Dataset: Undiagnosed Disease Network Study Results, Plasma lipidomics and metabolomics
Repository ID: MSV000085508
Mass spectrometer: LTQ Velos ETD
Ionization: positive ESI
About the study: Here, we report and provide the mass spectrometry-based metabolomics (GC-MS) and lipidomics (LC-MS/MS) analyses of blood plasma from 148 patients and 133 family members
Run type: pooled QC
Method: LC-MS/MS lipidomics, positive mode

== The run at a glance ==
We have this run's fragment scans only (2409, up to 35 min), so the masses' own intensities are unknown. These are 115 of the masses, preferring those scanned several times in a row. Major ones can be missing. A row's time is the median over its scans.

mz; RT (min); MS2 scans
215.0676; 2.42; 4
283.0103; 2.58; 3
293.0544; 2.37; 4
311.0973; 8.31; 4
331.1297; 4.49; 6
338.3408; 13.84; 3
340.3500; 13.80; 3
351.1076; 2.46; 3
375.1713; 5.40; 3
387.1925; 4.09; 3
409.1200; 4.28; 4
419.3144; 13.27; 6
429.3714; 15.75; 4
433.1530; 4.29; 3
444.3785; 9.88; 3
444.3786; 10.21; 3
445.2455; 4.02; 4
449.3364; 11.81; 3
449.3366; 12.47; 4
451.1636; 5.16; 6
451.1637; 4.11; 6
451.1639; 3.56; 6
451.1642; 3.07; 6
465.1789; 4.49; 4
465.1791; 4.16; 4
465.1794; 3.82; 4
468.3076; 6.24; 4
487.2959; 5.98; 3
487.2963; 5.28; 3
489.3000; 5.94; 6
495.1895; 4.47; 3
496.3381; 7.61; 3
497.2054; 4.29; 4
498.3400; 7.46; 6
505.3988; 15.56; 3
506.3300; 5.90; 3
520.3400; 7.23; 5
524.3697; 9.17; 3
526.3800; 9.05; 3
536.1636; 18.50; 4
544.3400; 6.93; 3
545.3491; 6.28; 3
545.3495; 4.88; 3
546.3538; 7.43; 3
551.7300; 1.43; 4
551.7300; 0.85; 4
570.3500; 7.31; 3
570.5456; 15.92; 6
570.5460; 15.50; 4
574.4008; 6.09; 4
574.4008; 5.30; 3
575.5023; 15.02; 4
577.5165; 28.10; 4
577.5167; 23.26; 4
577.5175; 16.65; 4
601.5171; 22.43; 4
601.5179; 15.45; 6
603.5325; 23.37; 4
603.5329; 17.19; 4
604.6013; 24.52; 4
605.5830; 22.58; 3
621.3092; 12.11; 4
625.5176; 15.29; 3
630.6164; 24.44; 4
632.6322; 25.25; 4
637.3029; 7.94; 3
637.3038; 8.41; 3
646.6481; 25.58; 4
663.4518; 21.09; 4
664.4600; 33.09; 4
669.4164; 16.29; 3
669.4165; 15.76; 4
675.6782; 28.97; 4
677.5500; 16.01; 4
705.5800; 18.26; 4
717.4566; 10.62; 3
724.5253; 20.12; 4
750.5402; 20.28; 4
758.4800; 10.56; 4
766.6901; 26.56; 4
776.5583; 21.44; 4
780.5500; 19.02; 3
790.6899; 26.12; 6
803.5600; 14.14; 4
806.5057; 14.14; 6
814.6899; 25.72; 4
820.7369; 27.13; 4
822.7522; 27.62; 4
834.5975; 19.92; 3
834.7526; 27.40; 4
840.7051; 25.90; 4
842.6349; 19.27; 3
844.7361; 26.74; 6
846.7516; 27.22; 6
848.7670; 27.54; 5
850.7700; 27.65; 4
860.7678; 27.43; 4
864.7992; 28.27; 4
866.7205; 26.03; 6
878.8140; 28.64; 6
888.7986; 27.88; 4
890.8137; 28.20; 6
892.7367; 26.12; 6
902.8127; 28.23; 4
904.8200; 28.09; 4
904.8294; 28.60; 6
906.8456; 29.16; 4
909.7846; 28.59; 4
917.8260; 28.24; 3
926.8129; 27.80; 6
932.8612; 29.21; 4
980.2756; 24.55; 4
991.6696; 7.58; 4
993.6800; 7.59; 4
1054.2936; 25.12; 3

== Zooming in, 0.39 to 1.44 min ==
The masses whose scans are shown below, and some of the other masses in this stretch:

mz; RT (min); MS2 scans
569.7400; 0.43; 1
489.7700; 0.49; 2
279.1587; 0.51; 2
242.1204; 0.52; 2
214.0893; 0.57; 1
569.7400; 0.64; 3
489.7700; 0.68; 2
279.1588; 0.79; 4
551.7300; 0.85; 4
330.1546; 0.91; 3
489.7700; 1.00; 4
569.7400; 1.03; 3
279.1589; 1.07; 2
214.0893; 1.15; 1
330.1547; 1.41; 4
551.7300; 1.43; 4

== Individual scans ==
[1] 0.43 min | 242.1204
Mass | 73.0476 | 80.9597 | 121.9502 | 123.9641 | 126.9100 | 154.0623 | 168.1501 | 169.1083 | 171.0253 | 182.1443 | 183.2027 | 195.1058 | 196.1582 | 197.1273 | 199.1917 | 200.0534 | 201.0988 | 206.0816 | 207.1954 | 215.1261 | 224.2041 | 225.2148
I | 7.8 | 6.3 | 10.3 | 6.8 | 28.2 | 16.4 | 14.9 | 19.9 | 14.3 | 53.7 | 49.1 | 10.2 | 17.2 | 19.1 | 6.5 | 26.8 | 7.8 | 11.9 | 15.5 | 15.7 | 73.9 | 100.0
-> Ion formula probably C12H20NO2S+. A better scan would help confirm this. Much of the strong signal is not assigned to this ion.

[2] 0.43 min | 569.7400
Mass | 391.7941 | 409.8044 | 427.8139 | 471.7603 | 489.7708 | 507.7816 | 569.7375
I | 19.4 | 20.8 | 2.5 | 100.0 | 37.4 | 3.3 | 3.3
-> Likely inorganic or metal-containing ion. Estimated probability 0.80.

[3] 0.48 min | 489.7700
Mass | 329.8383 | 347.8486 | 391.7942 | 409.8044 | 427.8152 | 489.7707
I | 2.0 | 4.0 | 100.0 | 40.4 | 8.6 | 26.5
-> Likely inorganic or metal-containing ion. Estimated probability 0.80.

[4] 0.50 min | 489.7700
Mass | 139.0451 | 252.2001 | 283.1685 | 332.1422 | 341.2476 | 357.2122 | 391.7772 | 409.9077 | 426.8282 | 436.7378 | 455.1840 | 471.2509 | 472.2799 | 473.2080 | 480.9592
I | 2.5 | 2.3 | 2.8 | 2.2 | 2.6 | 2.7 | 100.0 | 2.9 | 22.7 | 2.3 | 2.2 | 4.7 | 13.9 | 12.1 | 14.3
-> Likely inorganic or metal-containing ion. A better scan would help confirm this. Estimated probability 0.78.

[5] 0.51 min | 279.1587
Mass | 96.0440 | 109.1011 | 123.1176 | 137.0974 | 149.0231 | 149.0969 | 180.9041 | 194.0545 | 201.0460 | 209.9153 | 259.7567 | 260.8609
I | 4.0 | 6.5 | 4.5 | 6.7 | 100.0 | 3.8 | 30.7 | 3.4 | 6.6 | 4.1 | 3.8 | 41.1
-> C16H23O4+; most likely C16H22O4 as [M+H]+. No structure assigned. Estimated probability 0.85. Class: Benzene and substituted derivatives.
Peaks:
- 109.1011: C8H13+
- 123.1176: C9H15+
- 149.0231: C8H5O3+

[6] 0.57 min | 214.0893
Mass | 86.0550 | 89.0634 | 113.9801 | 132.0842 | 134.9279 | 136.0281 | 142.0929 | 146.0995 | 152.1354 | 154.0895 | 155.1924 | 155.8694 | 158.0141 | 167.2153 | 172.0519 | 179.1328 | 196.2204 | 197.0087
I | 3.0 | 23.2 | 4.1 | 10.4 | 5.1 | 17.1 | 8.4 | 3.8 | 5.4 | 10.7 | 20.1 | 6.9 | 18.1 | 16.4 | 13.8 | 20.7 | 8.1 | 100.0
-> Ion formula probably C10H16NO2S+. A better scan would help confirm this. Much of the strong signal is not assigned to this ion.

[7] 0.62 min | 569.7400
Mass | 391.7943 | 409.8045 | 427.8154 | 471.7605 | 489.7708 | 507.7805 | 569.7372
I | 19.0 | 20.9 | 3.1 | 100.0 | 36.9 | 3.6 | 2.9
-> Likely inorganic or metal-containing ion. Estimated probability 0.80.

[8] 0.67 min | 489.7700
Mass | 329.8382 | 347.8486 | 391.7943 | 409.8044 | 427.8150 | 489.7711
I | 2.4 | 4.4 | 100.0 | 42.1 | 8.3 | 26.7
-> Likely inorganic or metal-containing ion. Estimated probability 0.80.

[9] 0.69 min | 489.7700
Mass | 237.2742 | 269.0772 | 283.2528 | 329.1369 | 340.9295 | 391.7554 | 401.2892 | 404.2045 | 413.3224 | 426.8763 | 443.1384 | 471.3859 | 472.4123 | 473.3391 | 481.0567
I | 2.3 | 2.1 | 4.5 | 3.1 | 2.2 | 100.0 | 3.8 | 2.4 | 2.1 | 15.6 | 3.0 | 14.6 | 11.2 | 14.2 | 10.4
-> Likely inorganic or metal-containing ion. A better scan would help confirm this. Estimated probability 0.78.

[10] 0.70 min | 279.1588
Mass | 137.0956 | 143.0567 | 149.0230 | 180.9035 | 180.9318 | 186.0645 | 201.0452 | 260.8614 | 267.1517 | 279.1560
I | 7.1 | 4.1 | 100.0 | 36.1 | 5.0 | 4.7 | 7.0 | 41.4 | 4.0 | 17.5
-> C16H23O4+; most likely C16H22O4 as [M+H]+. No structure assigned. Estimated probability 0.86. Class: Benzene and substituted derivatives.
Peaks:
- 137.0956: C9H13O+
- 149.0230: C8H5O3+
- 279.1560: C16H23O4+ (precursor)

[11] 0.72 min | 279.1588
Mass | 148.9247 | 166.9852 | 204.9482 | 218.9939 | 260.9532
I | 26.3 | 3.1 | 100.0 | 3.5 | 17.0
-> Ion formula probably C16H23O4+. A better scan would help confirm this. Much of the strong signal is not assigned to this ion.

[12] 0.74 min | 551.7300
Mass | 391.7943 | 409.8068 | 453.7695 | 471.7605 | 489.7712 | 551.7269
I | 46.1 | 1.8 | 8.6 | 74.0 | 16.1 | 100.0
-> Likely inorganic or metal-containing ion. Estimated probability 0.80.

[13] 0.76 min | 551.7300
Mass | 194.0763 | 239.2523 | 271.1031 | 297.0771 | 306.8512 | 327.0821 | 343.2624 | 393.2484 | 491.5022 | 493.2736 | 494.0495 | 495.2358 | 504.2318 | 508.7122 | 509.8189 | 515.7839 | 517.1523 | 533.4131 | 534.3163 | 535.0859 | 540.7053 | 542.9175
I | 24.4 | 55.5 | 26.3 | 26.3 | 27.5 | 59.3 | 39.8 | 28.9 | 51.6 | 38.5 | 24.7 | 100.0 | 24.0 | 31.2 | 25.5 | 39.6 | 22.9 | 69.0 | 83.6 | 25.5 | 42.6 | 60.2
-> Likely inorganic or metal-containing ion. A better scan would help confirm this. Estimated probability 0.78.

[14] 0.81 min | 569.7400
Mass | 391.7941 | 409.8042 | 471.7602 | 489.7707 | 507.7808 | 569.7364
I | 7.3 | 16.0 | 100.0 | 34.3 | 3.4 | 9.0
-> Likely inorganic or metal-containing ion. Estimated probability 0.80.

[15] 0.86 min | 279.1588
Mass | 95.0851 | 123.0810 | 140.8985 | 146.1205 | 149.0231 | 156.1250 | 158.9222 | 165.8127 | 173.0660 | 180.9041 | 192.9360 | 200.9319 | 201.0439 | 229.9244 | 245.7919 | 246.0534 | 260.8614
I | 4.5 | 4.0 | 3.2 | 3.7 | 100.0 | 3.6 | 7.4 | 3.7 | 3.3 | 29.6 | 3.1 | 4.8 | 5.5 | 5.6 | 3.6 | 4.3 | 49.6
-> C16H23O4+; most likely C16H22O4 as [M+H]+. No structure assigned. Estimated probability 0.90. Class: Benzene and substituted derivatives. A better scan would help confirm this.
Peaks:
- 95.0851: C7H11+
- 123.0810: C8H11O+
- 149.0231: C8H5O3+
Structure candidates for C16H22O4 [M+H]+, most likely first:
- Dibutyl phthalate, CCCCOC(=O)c1ccccc1C(=O)OCCCC: 0.29
- Diisobutyl phthalate, CC(C)COC(=O)c1ccccc1C(=O)OCC(C)C: 0.09
- MEHP, CCCCC(CC)COC(=O)c1ccccc1C(=O)O: 0.06
- Octyl hydrogen phthalate, CCCCCCCCOC(=O)c1ccccc1C(=O)O: 0.04
- not listed: 0.52

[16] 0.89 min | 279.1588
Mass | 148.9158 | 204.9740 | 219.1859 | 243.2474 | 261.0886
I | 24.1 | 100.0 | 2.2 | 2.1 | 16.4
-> Ion formula probably C16H23O4+. A better scan would help confirm this. Much of the strong signal is not assigned to this ion.

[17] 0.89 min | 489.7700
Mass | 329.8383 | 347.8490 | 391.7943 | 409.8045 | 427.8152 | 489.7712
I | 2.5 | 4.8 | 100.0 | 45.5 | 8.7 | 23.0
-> Likely inorganic or metal-containing ion. Estimated probability 0.80.

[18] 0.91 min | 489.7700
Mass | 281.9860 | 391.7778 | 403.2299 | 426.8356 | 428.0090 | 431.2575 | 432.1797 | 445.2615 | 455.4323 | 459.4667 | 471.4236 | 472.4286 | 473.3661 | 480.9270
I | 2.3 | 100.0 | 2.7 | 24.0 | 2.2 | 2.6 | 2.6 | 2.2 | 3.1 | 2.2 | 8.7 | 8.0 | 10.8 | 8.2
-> Likely inorganic or metal-containing ion. A better scan would help confirm this. Estimated probability 0.78.

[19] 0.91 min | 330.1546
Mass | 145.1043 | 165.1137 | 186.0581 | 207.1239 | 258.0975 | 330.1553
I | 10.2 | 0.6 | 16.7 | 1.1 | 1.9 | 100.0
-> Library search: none. Ranked ion formulas (unconfirmed): C16H28NO2S2+, score 0.78. Top candidate: [M+H]+ of C16H27NO2S2. If C16H28NO2S2+: assigned product ions: 258.0975 C12H20NOS2+, 207.1239 C10H23S2+, 186.0581 C8H12NO2S+, 145.1043 C8H17S+.

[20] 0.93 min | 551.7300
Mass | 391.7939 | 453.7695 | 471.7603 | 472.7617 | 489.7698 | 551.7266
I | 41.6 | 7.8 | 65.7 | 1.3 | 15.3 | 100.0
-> Likely inorganic or metal-containing ion. Estimated probability 0.80.

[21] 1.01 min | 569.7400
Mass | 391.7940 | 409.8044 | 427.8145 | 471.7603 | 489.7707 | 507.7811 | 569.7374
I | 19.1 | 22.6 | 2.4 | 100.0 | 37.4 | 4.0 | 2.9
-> Likely inorganic or metal-containing ion. Estimated probability 0.80.

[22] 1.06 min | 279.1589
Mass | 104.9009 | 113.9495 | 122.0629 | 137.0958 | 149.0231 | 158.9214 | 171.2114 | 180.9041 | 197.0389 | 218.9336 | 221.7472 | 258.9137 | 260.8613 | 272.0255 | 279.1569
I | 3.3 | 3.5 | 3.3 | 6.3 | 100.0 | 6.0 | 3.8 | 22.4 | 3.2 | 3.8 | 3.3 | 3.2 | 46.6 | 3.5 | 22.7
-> C16H23O4+; most likely C16H22O4 as [M+H]+. No structure assigned. Estimated probability 0.85. Class: Benzene and substituted derivatives. A better scan would help confirm this.
Peaks:
- 137.0958: C9H13O+
- 149.0231: C8H5O3+
- 279.1569: C16H23O4+ (precursor)

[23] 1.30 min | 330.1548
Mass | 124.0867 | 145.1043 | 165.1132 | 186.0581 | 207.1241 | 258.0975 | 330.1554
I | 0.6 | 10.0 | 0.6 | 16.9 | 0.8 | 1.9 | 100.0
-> Best formula C16H27NO2S2 as [M+H]+; not identified further.
Peaks:
- 145.1043: C8H17S+
- 186.0581: C8H12NO2S+
- 207.1241: C10H23S2+
- 258.0975: C12H20NOS2+ (loss of C4H8O)
- 330.1554: C16H28NO2S2+ (precursor)

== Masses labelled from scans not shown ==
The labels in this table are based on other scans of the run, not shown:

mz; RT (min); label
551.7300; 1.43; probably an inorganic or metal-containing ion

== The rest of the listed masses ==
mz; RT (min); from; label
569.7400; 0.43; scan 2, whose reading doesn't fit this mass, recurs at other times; unlabelled (perhaps background, or a peak's tail)
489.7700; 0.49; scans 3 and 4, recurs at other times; probably an inorganic or metal-containing ion (perhaps background, or a peak's tail)
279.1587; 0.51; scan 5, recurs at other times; probably C16H22O4 [M+H]+ (perhaps background, or a peak's tail)
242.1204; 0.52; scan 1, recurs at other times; tentatively C12H20NO2S+ (the spectrum may be mixed) (perhaps background, or a peak's tail)
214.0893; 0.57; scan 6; tentatively C10H16NO2S+ (the spectrum may be mixed)
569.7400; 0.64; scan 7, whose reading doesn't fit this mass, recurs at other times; unlabelled (perhaps background, or a peak's tail)
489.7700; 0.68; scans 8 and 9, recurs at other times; probably an inorganic or metal-containing ion (perhaps background, or a peak's tail)
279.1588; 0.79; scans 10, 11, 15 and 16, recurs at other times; probably C16H22O4 [M+H]+ (perhaps background, or a peak's tail)
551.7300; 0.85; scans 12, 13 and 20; probably an inorganic or metal-containing ion
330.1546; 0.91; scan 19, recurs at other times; unlabelled (perhaps background, or a peak's tail)
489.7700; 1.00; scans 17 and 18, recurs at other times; probably an inorganic or metal-containing ion (perhaps background, or a peak's tail)
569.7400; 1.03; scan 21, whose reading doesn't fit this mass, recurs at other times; unlabelled (perhaps background, or a peak's tail)
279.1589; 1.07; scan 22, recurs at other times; probably C16H22O4 [M+H]+ (perhaps background, or a peak's tail)
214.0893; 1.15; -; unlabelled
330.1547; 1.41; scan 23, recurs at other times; probably C16H27NO2S2 [M+H]+ (perhaps background, or a peak's tail)